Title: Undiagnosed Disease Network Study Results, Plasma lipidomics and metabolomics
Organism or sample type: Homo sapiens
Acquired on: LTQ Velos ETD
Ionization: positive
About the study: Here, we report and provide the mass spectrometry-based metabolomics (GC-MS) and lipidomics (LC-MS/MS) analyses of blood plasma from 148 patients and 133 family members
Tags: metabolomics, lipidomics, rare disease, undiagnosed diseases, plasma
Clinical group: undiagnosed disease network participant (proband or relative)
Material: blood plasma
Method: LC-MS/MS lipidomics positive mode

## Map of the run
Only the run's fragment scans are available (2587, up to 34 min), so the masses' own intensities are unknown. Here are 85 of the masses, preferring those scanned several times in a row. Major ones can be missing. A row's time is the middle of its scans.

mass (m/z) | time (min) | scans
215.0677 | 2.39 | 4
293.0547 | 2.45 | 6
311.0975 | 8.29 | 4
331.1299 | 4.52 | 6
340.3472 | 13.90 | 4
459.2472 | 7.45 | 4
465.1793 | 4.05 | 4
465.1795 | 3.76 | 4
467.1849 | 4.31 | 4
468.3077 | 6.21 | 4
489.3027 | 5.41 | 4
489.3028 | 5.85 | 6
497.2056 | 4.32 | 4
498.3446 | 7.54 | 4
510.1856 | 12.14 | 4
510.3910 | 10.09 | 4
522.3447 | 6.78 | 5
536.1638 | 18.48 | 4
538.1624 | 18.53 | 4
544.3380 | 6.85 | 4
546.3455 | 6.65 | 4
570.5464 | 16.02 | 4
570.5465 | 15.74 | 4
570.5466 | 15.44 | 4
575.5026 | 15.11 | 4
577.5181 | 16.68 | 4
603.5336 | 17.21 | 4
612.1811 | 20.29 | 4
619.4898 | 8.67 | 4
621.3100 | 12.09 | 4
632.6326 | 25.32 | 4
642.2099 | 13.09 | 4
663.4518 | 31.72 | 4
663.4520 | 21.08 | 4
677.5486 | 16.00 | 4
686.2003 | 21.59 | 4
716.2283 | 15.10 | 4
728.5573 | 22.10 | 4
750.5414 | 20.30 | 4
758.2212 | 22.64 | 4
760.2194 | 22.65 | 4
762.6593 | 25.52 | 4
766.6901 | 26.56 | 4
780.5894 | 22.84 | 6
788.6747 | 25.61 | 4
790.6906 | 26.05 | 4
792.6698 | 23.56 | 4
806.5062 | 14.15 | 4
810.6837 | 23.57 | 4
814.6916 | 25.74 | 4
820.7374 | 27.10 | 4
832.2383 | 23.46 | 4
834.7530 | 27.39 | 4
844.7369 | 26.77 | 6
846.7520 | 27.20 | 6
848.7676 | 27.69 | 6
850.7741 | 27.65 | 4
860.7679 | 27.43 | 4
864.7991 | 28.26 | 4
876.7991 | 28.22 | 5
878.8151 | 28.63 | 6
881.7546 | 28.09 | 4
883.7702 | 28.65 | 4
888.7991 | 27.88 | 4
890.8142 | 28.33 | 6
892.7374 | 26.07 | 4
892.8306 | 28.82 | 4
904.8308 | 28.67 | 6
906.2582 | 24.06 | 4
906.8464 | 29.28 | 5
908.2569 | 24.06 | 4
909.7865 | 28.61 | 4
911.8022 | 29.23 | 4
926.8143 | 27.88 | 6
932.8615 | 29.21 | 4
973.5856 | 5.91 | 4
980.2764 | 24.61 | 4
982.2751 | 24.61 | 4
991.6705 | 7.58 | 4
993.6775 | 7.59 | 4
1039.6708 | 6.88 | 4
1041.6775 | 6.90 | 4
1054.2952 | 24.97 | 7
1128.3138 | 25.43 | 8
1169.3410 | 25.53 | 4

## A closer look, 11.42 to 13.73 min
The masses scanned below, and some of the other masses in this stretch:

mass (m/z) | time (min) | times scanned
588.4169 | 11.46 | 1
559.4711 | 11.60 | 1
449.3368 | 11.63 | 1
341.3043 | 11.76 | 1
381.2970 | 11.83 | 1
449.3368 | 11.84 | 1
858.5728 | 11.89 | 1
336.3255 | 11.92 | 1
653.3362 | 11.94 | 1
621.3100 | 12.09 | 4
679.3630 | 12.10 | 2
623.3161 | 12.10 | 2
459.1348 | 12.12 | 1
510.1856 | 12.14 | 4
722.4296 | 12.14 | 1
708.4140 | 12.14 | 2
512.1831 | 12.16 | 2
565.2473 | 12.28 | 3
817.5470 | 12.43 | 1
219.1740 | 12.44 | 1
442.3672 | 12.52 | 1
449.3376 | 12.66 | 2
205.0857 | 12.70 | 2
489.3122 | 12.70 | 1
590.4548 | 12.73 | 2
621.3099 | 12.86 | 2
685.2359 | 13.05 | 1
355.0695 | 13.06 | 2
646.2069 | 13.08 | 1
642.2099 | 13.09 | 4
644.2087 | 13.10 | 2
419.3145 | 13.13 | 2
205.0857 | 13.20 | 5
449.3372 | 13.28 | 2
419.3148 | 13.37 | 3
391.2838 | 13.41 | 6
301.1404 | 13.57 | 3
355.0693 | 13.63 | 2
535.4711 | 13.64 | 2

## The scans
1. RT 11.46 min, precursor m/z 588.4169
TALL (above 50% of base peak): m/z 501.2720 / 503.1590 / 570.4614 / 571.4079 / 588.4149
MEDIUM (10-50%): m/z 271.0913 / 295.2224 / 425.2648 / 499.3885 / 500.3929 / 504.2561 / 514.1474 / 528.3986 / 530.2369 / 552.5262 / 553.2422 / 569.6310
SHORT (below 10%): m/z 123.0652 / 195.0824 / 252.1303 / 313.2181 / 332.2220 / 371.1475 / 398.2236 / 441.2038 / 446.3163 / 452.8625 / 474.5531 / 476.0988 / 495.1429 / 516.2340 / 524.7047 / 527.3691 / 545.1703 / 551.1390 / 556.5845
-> Mass differences fit C2H4O2 to 528.3986. Small ions: 123.0652 C4H11O4+.

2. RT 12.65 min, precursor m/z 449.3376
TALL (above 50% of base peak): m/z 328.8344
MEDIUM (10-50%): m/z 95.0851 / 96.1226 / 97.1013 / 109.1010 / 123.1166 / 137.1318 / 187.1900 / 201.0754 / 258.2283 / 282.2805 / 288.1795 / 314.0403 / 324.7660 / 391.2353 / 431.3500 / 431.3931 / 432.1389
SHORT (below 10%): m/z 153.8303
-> Best ion formula, uncertain: C26H45N2O4+. This scan alone may not settle the call.

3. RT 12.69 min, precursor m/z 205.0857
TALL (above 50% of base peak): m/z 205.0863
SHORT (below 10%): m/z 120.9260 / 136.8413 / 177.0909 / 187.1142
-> Best ion formula, uncertain: C12H13O3+. This scan alone may not settle the call.

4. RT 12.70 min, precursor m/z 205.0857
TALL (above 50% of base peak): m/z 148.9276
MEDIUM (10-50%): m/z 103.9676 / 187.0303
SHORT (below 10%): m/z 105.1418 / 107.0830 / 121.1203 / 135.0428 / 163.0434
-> Best ion formula, uncertain: C12H13O3+. This scan alone may not settle the call. Some main peaks are unassigned, so the spectrum may be mixed.

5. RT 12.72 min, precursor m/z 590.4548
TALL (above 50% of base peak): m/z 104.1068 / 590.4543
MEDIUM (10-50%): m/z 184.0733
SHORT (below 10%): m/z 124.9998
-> Tentatively the lipid LPC O-24:2 (C32H64NO6P, [M+H]+). (p = 0.67).
Peaks:
- 104.1068: C5H14NO+
- 184.0733: C5H15NO4P+
- 590.4543: C32H65NO6P+ precursor

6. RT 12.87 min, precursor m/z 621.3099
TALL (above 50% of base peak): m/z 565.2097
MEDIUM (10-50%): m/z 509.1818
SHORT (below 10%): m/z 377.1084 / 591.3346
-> Composition C33H51O7P2+; not identified further. This scan alone may not settle the call. Some main peaks are unassigned, so the spectrum may be mixed.

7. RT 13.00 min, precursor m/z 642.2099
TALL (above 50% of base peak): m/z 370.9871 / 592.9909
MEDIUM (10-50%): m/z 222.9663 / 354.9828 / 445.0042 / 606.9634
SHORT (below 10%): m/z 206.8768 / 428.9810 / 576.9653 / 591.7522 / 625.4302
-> Reads as siloxane background ion. This scan alone may not settle the call. (p = 0.93)

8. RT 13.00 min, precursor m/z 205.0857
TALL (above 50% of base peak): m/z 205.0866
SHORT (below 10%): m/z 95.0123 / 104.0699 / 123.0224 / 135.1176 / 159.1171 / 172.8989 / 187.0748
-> Best ion formula, uncertain: C12H13O3+. This scan alone may not settle the call.

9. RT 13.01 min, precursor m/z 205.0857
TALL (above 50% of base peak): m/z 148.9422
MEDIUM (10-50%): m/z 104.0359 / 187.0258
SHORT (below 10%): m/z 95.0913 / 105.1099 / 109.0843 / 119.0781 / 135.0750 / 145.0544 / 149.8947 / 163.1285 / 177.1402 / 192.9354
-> Best ion formula, uncertain: C12H13O3+. This scan alone may not settle the call. Some main peaks are unassigned, so the spectrum may be mixed.

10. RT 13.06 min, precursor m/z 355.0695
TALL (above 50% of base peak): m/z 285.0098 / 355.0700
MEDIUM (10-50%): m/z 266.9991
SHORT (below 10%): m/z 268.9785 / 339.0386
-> Reads as siloxane background ion. (p = 0.95)

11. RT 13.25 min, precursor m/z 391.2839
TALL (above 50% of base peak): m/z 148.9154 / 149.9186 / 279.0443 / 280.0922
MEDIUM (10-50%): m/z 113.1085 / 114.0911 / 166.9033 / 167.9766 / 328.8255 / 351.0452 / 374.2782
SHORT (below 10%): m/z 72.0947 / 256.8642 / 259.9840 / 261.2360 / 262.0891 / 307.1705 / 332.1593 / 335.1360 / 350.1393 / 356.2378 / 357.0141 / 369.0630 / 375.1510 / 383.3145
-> Best ion formula, uncertain: C24H39O4+. This scan alone may not settle the call. Some main peaks are unassigned, so the spectrum may be mixed.

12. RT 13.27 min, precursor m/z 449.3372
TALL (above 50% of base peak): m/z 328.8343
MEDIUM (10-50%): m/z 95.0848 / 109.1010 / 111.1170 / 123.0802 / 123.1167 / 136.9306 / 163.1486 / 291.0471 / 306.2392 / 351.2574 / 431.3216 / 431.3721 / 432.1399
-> Best ion formula, uncertain: C26H45N2O4+. This scan alone may not settle the call.

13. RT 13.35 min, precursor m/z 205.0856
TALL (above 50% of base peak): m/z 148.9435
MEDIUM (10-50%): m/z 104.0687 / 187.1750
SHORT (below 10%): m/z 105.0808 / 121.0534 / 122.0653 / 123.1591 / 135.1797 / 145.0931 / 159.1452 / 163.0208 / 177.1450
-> Best ion formula, uncertain: C12H13O3+. This scan alone may not settle the call. Some main peaks are unassigned, so the spectrum may be mixed.

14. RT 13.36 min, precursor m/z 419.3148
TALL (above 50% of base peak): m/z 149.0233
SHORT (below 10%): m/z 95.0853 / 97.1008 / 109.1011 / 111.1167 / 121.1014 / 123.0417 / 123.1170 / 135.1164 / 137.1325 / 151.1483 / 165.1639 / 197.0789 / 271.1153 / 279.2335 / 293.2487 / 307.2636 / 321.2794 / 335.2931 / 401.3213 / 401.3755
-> [M+H]+ of C26H42O4; a weak lead is Diisononyl phthalate, CC(C)CCCCCCOC(=O)c1ccccc1C(=O)OCCCCCCC(C)C or something close to it. (p = 0.59).
Peaks:
- 95.0853: C7H11+
- 109.1011: C8H13+
- 123.1170: C9H15+
- 149.0233: C8H5O3+
- 321.2794: C21H37O2+ loss of C5H6O2

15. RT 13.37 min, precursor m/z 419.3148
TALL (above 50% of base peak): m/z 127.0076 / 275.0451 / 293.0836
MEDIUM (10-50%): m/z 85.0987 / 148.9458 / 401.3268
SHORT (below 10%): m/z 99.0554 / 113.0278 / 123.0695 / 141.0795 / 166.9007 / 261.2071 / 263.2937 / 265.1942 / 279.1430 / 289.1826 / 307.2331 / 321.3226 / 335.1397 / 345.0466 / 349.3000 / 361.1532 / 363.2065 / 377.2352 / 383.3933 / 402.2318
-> Composition C26H43O4+; not identified further. This scan alone may not settle the call. Some main peaks are unassigned, so the spectrum may be mixed.

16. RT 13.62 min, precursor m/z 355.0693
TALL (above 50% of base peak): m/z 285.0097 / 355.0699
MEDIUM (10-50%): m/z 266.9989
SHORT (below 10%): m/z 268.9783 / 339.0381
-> Reads as siloxane background ion. (p = 0.95)

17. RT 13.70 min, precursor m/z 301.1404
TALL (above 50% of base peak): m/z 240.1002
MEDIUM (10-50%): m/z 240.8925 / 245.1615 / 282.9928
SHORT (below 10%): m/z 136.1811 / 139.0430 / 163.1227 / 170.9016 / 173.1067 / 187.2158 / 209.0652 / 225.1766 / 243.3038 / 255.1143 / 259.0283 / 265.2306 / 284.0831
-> Best ion formula, uncertain: C16H22NaO4+. This scan alone may not settle the call.

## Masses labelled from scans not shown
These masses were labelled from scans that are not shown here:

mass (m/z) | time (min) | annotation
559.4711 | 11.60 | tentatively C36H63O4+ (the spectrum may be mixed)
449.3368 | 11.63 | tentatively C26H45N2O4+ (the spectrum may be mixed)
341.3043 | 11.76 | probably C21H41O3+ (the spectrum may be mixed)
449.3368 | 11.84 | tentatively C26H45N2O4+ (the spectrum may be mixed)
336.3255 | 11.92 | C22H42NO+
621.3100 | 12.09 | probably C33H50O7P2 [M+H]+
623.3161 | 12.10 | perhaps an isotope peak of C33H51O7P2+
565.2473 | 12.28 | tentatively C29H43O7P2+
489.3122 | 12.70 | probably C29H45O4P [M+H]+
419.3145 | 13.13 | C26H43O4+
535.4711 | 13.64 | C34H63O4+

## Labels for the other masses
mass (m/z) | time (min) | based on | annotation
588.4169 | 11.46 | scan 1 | not assigned
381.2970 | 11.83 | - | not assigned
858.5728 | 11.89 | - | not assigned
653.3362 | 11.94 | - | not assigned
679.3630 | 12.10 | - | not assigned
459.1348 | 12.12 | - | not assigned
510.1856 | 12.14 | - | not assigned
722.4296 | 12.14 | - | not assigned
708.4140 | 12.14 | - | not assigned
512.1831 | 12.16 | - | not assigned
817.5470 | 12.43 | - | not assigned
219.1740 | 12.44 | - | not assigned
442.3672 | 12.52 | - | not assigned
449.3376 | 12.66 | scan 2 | tentatively C26H45N2O4+
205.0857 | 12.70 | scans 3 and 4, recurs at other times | tentatively C12H13O3+ (perhaps background, or a peak's tail)
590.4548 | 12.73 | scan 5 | tentatively LPC O-24:2, C32H64NO6P [M+H]+
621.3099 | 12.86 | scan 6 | probably C33H51O7P2+ (the spectrum may be mixed)
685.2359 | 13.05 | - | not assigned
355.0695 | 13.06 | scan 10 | probably a siloxane background ion
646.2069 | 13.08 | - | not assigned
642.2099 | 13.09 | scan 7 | probably a siloxane background ion
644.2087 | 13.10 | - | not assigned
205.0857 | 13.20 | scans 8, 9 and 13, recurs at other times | tentatively C12H13O3+ (perhaps background, or a peak's tail)
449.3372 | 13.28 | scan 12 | tentatively C26H45N2O4+
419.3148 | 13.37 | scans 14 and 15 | tentatively Diisononyl phthalate or an isomer, C26H42O4 [M+H]+, usually a lab contaminant
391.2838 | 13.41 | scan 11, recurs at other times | tentatively C24H39O4+ (the spectrum may be mixed) (perhaps background, or a peak's tail)
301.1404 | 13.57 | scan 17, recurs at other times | tentatively C16H22NaO4+ (perhaps background, or a peak's tail)
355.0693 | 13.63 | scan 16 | probably a siloxane background ion